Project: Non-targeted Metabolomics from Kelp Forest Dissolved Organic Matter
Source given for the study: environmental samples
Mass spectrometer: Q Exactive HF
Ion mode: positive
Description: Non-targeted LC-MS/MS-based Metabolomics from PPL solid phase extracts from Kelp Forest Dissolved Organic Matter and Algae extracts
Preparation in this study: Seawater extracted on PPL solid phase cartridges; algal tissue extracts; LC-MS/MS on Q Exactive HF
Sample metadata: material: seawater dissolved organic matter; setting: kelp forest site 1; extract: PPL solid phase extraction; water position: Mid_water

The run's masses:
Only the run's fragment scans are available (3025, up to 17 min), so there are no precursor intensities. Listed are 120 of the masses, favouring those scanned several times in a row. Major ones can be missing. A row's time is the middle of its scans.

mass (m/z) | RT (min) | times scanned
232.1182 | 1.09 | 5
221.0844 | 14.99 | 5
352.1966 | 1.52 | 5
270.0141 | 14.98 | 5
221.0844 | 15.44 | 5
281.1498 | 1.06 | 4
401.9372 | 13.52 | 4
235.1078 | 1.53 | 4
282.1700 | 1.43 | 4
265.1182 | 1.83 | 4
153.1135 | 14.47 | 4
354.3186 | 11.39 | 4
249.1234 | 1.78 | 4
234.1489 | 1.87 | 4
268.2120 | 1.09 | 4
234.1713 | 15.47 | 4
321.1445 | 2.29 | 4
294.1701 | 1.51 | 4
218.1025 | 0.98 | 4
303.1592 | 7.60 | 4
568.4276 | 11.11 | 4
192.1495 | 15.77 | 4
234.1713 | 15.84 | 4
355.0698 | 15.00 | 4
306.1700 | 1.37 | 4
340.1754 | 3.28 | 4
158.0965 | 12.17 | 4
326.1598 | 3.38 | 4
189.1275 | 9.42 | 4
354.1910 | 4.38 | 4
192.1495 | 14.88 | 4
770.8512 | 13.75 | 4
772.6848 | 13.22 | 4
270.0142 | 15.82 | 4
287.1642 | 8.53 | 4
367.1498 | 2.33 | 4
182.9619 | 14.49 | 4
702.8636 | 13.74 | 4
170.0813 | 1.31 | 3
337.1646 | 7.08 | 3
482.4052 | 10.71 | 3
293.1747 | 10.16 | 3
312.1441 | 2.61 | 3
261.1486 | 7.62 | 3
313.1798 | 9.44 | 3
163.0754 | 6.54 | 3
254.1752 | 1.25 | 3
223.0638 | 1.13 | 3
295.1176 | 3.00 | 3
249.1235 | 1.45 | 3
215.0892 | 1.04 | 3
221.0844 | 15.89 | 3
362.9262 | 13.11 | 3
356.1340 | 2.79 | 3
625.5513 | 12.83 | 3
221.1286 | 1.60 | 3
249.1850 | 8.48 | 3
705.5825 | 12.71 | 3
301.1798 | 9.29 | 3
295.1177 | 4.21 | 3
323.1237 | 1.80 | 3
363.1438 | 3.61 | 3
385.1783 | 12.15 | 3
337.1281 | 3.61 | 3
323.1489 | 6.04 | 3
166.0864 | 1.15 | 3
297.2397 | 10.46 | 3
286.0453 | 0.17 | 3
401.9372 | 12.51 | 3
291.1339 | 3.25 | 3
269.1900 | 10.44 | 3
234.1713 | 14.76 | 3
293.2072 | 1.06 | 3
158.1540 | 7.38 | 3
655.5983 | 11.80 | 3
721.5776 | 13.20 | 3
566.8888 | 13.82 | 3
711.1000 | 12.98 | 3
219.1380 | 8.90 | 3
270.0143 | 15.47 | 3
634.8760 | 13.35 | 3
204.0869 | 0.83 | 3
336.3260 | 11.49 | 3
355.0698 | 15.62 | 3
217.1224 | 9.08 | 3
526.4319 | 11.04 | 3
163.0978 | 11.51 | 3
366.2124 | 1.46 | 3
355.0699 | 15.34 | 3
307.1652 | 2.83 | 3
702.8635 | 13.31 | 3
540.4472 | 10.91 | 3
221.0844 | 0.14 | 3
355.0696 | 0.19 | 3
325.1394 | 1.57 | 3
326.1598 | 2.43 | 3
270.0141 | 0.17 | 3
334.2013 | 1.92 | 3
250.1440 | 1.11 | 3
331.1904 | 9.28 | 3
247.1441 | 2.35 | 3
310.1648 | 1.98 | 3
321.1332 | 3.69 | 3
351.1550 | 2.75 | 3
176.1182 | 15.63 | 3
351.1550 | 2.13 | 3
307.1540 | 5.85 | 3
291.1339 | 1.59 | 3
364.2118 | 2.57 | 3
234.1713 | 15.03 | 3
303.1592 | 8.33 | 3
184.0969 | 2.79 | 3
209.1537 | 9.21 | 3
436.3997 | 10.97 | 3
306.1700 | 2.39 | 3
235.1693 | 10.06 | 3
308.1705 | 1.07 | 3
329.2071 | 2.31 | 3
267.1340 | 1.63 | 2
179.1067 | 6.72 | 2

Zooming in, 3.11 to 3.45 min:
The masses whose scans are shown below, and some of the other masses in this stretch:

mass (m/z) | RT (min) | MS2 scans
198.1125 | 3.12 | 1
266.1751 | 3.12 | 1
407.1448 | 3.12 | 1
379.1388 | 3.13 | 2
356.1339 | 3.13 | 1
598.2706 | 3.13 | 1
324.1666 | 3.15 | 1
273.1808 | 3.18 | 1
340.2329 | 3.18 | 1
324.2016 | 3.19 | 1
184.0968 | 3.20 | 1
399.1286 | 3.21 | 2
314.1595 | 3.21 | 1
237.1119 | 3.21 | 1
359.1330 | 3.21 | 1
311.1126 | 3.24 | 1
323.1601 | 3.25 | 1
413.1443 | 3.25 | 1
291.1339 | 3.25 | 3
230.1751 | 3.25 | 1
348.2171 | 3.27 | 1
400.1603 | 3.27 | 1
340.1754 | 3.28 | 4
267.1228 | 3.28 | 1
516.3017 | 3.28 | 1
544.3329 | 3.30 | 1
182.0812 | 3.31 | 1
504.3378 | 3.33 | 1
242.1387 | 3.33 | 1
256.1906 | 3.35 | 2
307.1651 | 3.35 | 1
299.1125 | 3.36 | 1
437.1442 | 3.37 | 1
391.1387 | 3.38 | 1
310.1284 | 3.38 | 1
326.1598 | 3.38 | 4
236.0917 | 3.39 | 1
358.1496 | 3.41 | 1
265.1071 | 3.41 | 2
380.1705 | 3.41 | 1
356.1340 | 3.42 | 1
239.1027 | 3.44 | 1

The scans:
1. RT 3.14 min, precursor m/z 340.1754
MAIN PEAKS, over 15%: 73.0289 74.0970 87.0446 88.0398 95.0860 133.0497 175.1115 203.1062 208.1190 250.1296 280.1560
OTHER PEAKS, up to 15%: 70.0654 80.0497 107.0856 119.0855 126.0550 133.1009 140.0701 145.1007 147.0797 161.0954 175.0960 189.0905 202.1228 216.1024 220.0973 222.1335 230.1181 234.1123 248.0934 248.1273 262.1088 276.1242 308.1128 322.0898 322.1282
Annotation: Composition C17H26NO6+; not identified further. (p = 0.99).
Peak assignments: 70.0654 C4H8N+ | 73.0289 C3H5O2+ | 74.0970 C4H12N+ | 80.0497 C5H6N+ | 87.0446 C4H7O2+ | 88.0398 C3H6NO2+ | 95.0860 C7H11+ | 107.0856 C8H11+ | 119.0855 C9H11+ | 126.0550 C6H8NO2+ | 133.0497 C5H9O4+ | 133.1009 C10H13+ | 140.0701 C7H10NO2+ | 145.1007 C11H13+ | 175.0960 C8H15O4+ | 175.1115 C12H15O+ | 189.0905 C12H13O2+ | 202.1228 C13H16NO+ | 208.1190 C8H18NO5+ | 220.0973 C12H14NO3+ | 222.1335 C9H20NO5+ | 230.1181 C14H16NO2+ | 234.1123 C13H16NO3+ | 250.1296 C10H20NO6+ | 262.1088 C14H16NO4+ | 276.1242 C15H18NO4+ | 280.1560 C15H22NO4+

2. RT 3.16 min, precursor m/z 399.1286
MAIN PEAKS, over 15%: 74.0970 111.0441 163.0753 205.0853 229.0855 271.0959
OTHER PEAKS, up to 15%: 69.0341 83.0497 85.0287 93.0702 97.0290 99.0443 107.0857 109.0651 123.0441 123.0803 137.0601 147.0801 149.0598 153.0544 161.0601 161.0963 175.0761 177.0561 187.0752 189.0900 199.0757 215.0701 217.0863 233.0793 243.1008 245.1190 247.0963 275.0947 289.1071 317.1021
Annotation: Ion formula probably C18H23O10+. (p = 0.57).
Peak assignments: 69.0341 C4H5O+ | 83.0497 C5H7O+ | 85.0287 C4H5O2+ | 93.0702 C7H9+ | 97.0290 C5H5O2+ | 99.0443 C5H7O2+ | 107.0857 C8H11+ | 109.0651 C7H9O+ | 111.0441 C6H7O2+ | 123.0441 C7H7O2+ | 123.0803 C8H11O+ | 137.0601 C8H9O2+ | 147.0801 C10H11O+ | 149.0598 C9H9O2+ | 153.0544 C8H9O3+ | 161.0601 C10H9O2+ | 161.0963 C11H13O+ | 163.0753 C10H11O2+ | 175.0761 C11H11O2+ | 187.0752 C12H11O2+ | 199.0757 C13H11O2+ | 215.0701 C13H11O3+ | 217.0863 C13H13O3+ | 247.0963 C14H15O4+ | 289.1071 C16H17O5+ | 317.1021 C17H17O6+

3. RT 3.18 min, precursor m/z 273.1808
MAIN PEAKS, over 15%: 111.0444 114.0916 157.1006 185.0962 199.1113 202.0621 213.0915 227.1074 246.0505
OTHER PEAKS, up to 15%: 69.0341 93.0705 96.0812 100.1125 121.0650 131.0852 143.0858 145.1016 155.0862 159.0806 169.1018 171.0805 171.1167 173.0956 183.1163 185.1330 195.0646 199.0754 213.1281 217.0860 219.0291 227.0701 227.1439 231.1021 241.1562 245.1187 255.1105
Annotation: Ion formula probably C13H25N2O4+. (p = 0.57). Likely class: Carboxylic acids and derivatives.
Peak assignments: 69.0341 C4H5O+ | 93.0705 C7H9+ | 96.0812 C6H10N+ | 100.1125 C6H14N+ | 111.0444 C6H7O2+ | 114.0916 C6H12NO+ | 121.0650 C8H9O+ | 131.0852 C10H11+ | 143.0858 C11H11+ | 145.1016 C11H13+ | 155.0862 C12H11+ | 157.1006 C12H13+ | 159.0806 C11H11O+ | 173.0956 C12H13O+ | 241.1562 C12H21N2O3+

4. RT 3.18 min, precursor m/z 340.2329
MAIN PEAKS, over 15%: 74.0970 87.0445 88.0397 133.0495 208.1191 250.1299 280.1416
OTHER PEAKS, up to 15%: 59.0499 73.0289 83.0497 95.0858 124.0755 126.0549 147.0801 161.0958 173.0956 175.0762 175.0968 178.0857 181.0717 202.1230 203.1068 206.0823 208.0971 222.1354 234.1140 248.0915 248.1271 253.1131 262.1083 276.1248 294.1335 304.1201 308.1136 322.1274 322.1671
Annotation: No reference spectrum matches. Tentative formulas, best first: C15H34NO7+, score 0.51. Under C15H34NO7+: assigned ions: 208.1191 C8H18NO5+, 181.0717 C6H13O6+, 175.0968 C8H15O4+, 175.0762 C11H11O2+, 173.0956 C12H13O+, 161.0958 C11H13O+, 147.0801 C10H11O+, 133.0495 C5H9O4+, 95.0858 C7H11+, 87.0445 C4H7O2+, 83.0497 C5H7O+, 73.0289 C3H5O2+, 59.0499 C3H7O+.

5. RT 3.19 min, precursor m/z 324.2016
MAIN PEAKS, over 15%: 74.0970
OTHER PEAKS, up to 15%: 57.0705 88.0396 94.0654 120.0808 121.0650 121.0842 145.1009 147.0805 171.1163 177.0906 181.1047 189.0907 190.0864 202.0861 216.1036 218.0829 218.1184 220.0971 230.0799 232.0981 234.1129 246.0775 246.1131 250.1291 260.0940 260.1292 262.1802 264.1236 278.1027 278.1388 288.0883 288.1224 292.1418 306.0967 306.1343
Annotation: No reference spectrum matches. Tentative formulas, best first: C14H30NO7+, score 0.24. Low-mass fragments fit 120.0808 C8H10N+, 74.0970 C4H12N+, 57.0705 C4H9+.

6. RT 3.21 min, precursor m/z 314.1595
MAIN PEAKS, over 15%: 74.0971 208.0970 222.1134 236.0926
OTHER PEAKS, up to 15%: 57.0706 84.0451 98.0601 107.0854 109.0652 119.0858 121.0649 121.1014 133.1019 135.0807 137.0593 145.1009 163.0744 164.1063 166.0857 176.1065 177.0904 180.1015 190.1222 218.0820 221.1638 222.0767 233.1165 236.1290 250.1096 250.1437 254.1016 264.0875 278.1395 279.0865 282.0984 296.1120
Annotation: Ion formula probably C15H24NO6+. (p = 0.57).
Peak assignments: 57.0706 C4H9+ | 74.0971 C4H12N+ | 84.0451 C4H6NO+ | 98.0601 C5H8NO+ | 107.0854 C8H11+ | 109.0652 C7H9O+ | 119.0858 C9H11+ | 121.0649 C8H9O+ | 121.1014 C9H13+ | 133.1019 C10H13+ | 135.0807 C9H11O+ | 137.0593 C8H9O2+ | 145.1009 C11H13+ | 166.0857 C9H12NO2+ | 176.1065 C11H14NO+ | 180.1015 C10H14NO2+ | 190.1222 C12H16NO+ | 208.0970 C11H14NO3+ | 218.0820 C12H12NO3+ | 222.1134 C12H16NO3+ | 236.0926 C12H14NO4+ | 236.1290 C13H18NO3+ | 250.1437 C14H20NO3+ | 278.1395 C15H20NO4+

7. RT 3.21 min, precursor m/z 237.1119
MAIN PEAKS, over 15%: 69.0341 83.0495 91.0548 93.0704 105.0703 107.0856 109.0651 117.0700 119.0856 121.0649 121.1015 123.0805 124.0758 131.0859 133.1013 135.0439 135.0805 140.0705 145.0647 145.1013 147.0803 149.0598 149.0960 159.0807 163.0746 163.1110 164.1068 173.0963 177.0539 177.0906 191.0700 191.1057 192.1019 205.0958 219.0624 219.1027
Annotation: C13H17O4+; most likely C13H16O4 as [M+H]+. No structure assigned. (p = 0.85).
Peak assignments: 69.0341 C4H5O+ | 83.0495 C5H7O+ | 91.0548 C7H7+ | 93.0704 C7H9+ | 105.0703 C8H9+ | 107.0856 C8H11+ | 109.0651 C7H9O+ | 117.0700 C9H9+ | 119.0856 C9H11+ | 121.0649 C8H9O+ | 121.1015 C9H13+ | 123.0805 C8H11O+ | 131.0859 C10H11+ | 133.1013 C10H13+ | 135.0439 C8H7O2+ | 135.0805 C9H11O+ | 145.0647 C10H9O+ | 145.1013 C11H13+ | 147.0803 C10H11O+ | 149.0598 C9H9O2+ | 149.0960 C10H13O+ | 159.0807 C11H11O+ | 173.0963 C12H13O+ | 177.0906 C11H13O2+ | 191.0700 C11H11O3+ | 219.1027 C13H15O3+

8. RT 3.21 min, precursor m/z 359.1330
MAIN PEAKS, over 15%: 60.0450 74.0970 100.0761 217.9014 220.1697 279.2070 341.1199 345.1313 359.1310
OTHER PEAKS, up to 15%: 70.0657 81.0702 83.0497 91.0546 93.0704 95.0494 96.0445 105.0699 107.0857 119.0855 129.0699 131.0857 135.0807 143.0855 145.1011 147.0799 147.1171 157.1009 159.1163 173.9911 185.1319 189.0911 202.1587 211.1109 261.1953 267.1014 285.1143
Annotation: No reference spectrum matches. Tentative formulas, best first: C16H28BrN2O2+, score 0.16. Low-mass fragments fit 147.1171 C11H15+, 145.1011 C11H13+, 143.0855 C11H11+, 135.0807 C9H11O+, 131.0857 C10H11+, 129.0699 C10H9+, 119.0855 C9H11+, 107.0857 C8H11+, 105.0699 C8H9+, 100.0761 C5H10NO+, 96.0445 C5H6NO+, 95.0494 C6H7O+, 93.0704 C7H9+, 91.0546 C7H7+, 83.0497 C5H7O+, 81.0702 C6H9+, 74.0970 C4H12N+, 70.0657 C4H8N+, 60.0450 C2H6NO+. Possible markers: 91.0546 (benzyl or tropylium), 70.0657 (proline immonium).

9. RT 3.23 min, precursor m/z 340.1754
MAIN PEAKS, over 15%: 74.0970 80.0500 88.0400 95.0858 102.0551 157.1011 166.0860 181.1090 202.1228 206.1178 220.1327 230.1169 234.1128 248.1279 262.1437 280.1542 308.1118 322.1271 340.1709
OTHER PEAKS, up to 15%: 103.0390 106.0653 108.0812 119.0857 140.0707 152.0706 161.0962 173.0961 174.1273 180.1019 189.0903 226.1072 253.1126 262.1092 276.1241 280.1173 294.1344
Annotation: C17H26NO6+; most likely C17H25NO6 as [M+H]+. No structure assigned. (p = 0.88).
Peak assignments: 74.0970 C4H12N+ | 80.0500 C5H6N+ | 88.0400 C3H6NO2+ | 95.0858 C7H11+ | 102.0551 C4H8NO2+ | 103.0390 C4H7O3+ | 106.0653 C7H8N+ | 108.0812 C7H10N+ | 119.0857 C9H11+ | 140.0707 C7H10NO2+ | 152.0706 C8H10NO2+ | 157.1011 C12H13+ | 161.0962 C11H13O+ | 166.0860 C9H12NO2+ | 173.0961 C12H13O+ | 174.1273 C12H16N+ | 180.1019 C10H14NO2+ | 202.1228 C13H16NO+ | 206.1178 C12H16NO2+ | 226.1072 C11H16NO4+ | 234.1128 C13H16NO3+ | 248.1279 C14H18NO3+ | 262.1437 C15H20NO3+ | 276.1241 C15H18NO4+ | 280.1542 C15H22NO4+ | 294.1344 C15H20NO5+

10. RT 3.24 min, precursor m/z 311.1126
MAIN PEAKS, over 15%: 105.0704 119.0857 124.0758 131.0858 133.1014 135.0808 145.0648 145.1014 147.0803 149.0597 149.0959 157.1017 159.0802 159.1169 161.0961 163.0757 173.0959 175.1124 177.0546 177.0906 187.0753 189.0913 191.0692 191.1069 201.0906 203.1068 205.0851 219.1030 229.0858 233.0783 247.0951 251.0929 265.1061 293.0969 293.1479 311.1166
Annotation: C15H19O7+; most likely C15H18O7 as [M+H]+. No structure assigned. (p = 0.91).
Peak assignments: 105.0704 C8H9+ | 119.0857 C9H11+ | 131.0858 C10H11+ | 133.1014 C10H13+ | 135.0808 C9H11O+ | 145.0648 C10H9O+ | 145.1014 C11H13+ | 147.0803 C10H11O+ | 149.0597 C9H9O2+ | 149.0959 C10H13O+ | 157.1017 C12H13+ | 159.0802 C11H11O+ | 159.1169 C12H15+ | 161.0961 C11H13O+ | 163.0757 C10H11O2+ | 173.0959 C12H13O+ | 175.1124 C12H15O+ | 177.0546 C10H9O3+ | 177.0906 C11H13O2+ | 187.0753 C12H11O2+ | 189.0913 C12H13O2+ | 191.1069 C12H15O2+ | 201.0906 C13H13O2+ | 203.1068 C13H15O2+ | 219.1030 C13H15O3+ | 229.0858 C14H13O3+ | 251.0929 C13H15O5+ | 311.1166 precursor

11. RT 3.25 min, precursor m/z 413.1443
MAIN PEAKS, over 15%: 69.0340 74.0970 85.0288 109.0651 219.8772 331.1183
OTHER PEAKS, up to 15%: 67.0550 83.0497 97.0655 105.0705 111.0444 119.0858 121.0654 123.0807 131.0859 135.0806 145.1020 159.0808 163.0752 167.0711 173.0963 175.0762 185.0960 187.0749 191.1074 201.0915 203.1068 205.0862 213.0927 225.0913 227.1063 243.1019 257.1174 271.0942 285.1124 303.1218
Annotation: Ion formula probably C19H25O10+. (p = 0.79).
Peak assignments: 67.0550 C5H7+ | 69.0340 C4H5O+ | 83.0497 C5H7O+ | 85.0288 C4H5O2+ | 97.0655 C6H9O+ | 105.0705 C8H9+ | 109.0651 C7H9O+ | 111.0444 C6H7O2+ | 119.0858 C9H11+ | 121.0654 C8H9O+ | 123.0807 C8H11O+ | 131.0859 C10H11+ | 135.0806 C9H11O+ | 145.1020 C11H13+ | 159.0808 C11H11O+ | 163.0752 C10H11O2+ | 167.0711 C9H11O3+ | 173.0963 C12H13O+ | 175.0762 C11H11O2+ | 185.0960 C13H13O+ | 187.0749 C12H11O2+ | 191.1074 C12H15O2+ | 201.0915 C13H13O2+ | 203.1068 C13H15O2+ | 205.0862 C12H13O3+ | 225.0913 C15H13O2+ | 227.1063 C15H15O2+ | 243.1019 C15H15O3+ | 257.1174 C16H17O3+ | 285.1124 C17H17O4+ | 331.1183 C18H19O6+

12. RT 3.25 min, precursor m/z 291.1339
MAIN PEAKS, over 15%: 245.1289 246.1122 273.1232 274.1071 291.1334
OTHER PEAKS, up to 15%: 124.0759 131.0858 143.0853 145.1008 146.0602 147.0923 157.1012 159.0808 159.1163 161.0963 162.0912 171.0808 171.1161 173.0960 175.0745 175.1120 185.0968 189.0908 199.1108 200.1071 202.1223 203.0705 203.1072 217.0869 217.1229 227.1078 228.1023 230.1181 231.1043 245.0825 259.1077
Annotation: Composition C15H19N2O4+; not identified further. (p = 0.99).
Peak assignments: 124.0759 C7H10NO+ | 131.0858 C10H11+ | 143.0853 C11H11+ | 145.1008 C11H13+ | 146.0602 C9H8NO+ | 147.0923 C9H11N2+ | 157.1012 C12H13+ | 159.0808 C11H11O+ | 159.1163 C12H15+ | 161.0963 C11H13O+ | 162.0912 C10H12NO+ | 171.0808 C12H11O+ | 173.0960 C12H13O+ | 175.1120 C12H15O+ | 185.0968 C13H13O+ | 189.0908 C12H13O2+ | 200.1071 C13H14NO+ | 202.1223 C13H16NO+ | 203.0705 C12H11O3+ | 203.1072 C13H15O2+ | 217.0869 C13H13O3+ | 217.1229 C14H17O2+ | 228.1023 C14H14NO2+ | 230.1181 C14H16NO2+ | 245.0825 C14H13O4+ | 245.1289 C14H17N2O2+ | 246.1122 C14H16NO3+ | 259.1077 C14H15N2O3+ | 273.1232 C15H17N2O3+ | 291.1334 precursor

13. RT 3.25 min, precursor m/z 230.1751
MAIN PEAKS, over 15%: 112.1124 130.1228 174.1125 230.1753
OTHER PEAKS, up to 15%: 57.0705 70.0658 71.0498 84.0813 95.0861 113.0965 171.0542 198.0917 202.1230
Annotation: Likely Icaridin, CCC(C)OC(=O)N1CCCCC1CCO (C12H23NO3, [M+H]+). (p = 0.81). Likely class: Piperidines.
Peak assignments: 112.1124 C7H14N+ | 130.1228 C7H16NO+ from *N1CCCCC1CCO | 174.1125 C8H16NO3+ from *OC(=O)N1CCCCC1CCO | 230.1753 precursor
Structure candidates for C12H23NO3 [M+H]+, most likely first: 81% Icaridin, CCC(C)OC(=O)N1CCCCC1CCO | 19% not listed

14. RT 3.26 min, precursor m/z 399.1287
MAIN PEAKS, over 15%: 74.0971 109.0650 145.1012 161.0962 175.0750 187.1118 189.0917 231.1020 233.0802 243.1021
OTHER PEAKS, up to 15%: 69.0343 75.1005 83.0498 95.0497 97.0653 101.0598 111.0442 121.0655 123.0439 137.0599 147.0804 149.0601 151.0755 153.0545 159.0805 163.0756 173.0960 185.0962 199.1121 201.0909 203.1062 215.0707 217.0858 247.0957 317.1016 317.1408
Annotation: C18H23O10+; most likely C18H22O10 as [M+H]+. No structure assigned. A better scan would help confirm this. (p = 0.71).
Peak assignments: 69.0343 C4H5O+ | 83.0498 C5H7O+ | 95.0497 C6H7O+ | 97.0653 C6H9O+ | 101.0598 C5H9O2+ | 109.0650 C7H9O+ | 111.0442 C6H7O2+ | 121.0655 C8H9O+ | 123.0439 C7H7O2+ | 137.0599 C8H9O2+ | 145.1012 C11H13+ | 147.0804 C10H11O+ | 149.0601 C9H9O2+ | 151.0755 C9H11O2+ | 153.0545 C8H9O3+ | 159.0805 C11H11O+ | 161.0962 C11H13O+ | 163.0756 C10H11O2+ | 173.0960 C12H13O+ | 175.0750 C11H11O2+ | 185.0962 C13H13O+ | 187.1118 C13H15O+ | 189.0917 C12H13O2+ | 199.1121 C14H15O+ | 201.0909 C13H13O2+ | 215.0707 C13H11O3+ | 217.0858 C13H13O3+ | 231.1020 C14H15O3+ | 243.1021 C15H15O3+

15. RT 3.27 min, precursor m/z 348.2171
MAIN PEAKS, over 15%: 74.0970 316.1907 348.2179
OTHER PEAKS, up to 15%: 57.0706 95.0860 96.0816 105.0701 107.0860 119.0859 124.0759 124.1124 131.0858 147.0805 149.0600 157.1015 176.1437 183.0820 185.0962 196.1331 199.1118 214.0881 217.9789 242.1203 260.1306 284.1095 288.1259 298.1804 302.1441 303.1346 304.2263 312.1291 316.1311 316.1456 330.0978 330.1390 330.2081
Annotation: C20H30NO4+; most likely C20H29NO4 as [M+H]+. No structure assigned. (p = 0.79).
Peak assignments: 57.0706 C4H9+ | 74.0970 C4H12N+ | 95.0860 C7H11+ | 96.0816 C6H10N+ | 105.0701 C8H9+ | 107.0860 C8H11+ | 119.0859 C9H11+ | 124.0759 C7H10NO+ | 124.1124 C8H14N+ | 131.0858 C10H11+ | 147.0805 C10H11O+ | 149.0600 C9H9O2+ | 157.1015 C12H13+ | 176.1437 C12H18N+ | 185.0962 C13H13O+ | 196.1331 C11H18NO2+ | 199.1118 C14H15O+ | 298.1804 C19H24NO2+ | 316.1907 C19H26NO3+ | 330.2081 C20H28NO3+ | 348.2179 precursor

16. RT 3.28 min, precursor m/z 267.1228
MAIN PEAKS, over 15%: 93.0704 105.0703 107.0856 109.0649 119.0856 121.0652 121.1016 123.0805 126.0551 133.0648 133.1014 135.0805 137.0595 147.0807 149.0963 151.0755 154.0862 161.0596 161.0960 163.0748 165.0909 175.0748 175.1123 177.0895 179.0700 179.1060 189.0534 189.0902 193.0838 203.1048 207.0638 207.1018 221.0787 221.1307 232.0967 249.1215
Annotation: Composition C14H19O5+; not identified further. (p = 0.92).
Peak assignments: 93.0704 C7H9+ | 105.0703 C8H9+ | 107.0856 C8H11+ | 109.0649 C7H9O+ | 119.0856 C9H11+ | 121.0652 C8H9O+ | 121.1016 C9H13+ | 123.0805 C8H11O+ | 133.0648 C9H9O+ | 133.1014 C10H13+ | 135.0805 C9H11O+ | 137.0595 C8H9O2+ | 147.0807 C10H11O+ | 149.0963 C10H13O+ | 151.0755 C9H11O2+ | 161.0596 C10H9O2+ | 161.0960 C11H13O+ | 163.0748 C10H11O2+ | 165.0909 C10H13O2+ | 175.1123 C12H15O+ | 179.0700 C10H11O3+ | 207.1018 C12H15O3+

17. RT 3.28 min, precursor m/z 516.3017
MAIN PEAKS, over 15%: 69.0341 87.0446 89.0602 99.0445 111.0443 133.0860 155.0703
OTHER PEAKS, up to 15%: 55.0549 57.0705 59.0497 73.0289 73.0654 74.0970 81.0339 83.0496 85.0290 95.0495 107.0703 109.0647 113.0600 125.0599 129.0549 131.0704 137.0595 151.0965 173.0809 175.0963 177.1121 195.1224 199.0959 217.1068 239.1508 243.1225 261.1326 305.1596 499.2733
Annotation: Ion formula probably C22H46NO12+. (p = 0.69).
Peak assignments: 69.0341 C4H5O+ | 73.0289 C3H5O2+ | 83.0496 C5H7O+ | 87.0446 C4H7O2+ | 89.0602 C4H9O2+ | 99.0445 C5H7O2+ | 111.0443 C6H7O2+ | 125.0599 C7H9O2+ | 129.0549 C6H9O3+ | 131.0704 C6H11O3+ | 133.0860 C6H13O3+ | 155.0703 C8H11O3+ | 173.0809 C8H13O4+ | 177.1121 C8H17O4+
Structure candidates for C22H42O12 [M+NH4]+, most likely first: 28% OCCOCCOCCOCCOC1COC2C(OCCOCCOCCOCCO)COC12 | 6% O=C(CCCCC(=O)OCCOCCOCCOCCO)OCCOCCOCCOCCO | 3% OCCOCCOCCOCCOCCOC1COC2C(OCCOCCOCCO)COC12 (in silico) | 63% not listed

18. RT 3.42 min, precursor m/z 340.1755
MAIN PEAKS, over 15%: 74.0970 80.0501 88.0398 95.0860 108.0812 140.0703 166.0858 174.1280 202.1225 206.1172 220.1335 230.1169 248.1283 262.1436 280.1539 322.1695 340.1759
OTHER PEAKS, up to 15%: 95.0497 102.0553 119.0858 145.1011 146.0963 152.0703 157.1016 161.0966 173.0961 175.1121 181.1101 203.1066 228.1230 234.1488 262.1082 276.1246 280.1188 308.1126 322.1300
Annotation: C17H26NO6+; most likely C17H25NO6 as [M+H]+. No structure assigned. (p = 0.91). Likely class: Carboxylic acids and derivatives.
Peak assignments: 74.0970 C4H12N+ | 80.0501 C5H6N+ | 88.0398 C3H6NO2+ | 95.0497 C6H7O+ | 95.0860 C7H11+ | 102.0553 C4H8NO2+ | 108.0812 C7H10N+ | 119.0858 C9H11+ | 140.0703 C7H10NO2+ | 145.1011 C11H13+ | 146.0963 C10H12N+ | 152.0703 C8H10NO2+ | 157.1016 C12H13+ | 161.0966 C11H13O+ | 166.0858 C9H12NO2+ | 173.0961 C12H13O+ | 174.1280 C12H16N+ | 175.1121 C12H15O+ | 181.1101 C10H15NO2+• | 202.1225 C13H16NO+ | 203.1066 C13H15O2+ | 206.1172 C12H16NO2+ | 220.1335 C13H18NO2+ | 228.1230 C11H18NO4+ | 234.1488 C14H20NO2+ | 248.1283 C14H18NO3+ | 262.1082 C14H16NO4+ | 262.1436 C15H20NO3+ | 276.1246 C15H18NO4+ | 280.1188 C14H18NO5+ | 340.1759 precursor

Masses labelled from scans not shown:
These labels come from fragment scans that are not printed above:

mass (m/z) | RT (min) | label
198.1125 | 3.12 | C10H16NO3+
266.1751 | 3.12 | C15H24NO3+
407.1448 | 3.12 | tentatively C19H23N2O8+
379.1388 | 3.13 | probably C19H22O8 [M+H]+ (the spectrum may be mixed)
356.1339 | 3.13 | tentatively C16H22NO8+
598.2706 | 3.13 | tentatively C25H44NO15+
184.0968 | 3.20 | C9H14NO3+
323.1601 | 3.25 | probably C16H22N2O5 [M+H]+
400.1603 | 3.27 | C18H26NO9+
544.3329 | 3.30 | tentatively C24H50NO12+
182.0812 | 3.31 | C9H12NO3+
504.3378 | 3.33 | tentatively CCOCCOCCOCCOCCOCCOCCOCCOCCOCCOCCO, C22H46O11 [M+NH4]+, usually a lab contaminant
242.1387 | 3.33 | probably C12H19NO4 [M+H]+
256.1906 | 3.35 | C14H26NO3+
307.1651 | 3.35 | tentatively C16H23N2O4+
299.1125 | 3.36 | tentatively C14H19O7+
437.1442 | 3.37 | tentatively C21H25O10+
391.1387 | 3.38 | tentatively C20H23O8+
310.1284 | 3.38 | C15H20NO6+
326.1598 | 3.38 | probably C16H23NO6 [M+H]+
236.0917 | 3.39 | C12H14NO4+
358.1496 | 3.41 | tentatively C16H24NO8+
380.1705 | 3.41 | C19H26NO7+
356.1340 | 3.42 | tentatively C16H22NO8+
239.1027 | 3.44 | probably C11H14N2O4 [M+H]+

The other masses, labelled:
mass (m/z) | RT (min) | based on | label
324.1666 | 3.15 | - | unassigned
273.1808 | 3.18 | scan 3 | tentatively C13H25N2O4+
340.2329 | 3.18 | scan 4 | unassigned
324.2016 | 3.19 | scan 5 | unassigned
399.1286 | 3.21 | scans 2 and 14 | probably C18H22O10 [M+H]+
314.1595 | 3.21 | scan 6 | tentatively C15H24NO6+
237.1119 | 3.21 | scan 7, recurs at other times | probably C13H16O4 [M+H]+ (perhaps background, or a peak's tail)
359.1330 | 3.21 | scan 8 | unassigned
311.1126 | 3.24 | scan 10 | probably C15H18O7 [M+H]+
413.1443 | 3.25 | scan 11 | tentatively C19H25O10+
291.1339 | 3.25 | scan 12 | C15H19N2O4+
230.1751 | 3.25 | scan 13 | likely Icaridin, C12H23NO3 [M+H]+
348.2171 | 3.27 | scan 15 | probably C20H29NO4 [M+H]+
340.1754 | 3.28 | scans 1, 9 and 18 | probably C17H25NO6 [M+H]+
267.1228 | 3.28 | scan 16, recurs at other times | C14H19O5+ (perhaps background, or a peak's tail)
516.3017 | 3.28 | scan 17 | tentatively C22H46NO12+, in a PEG-type series, so probably a contaminant
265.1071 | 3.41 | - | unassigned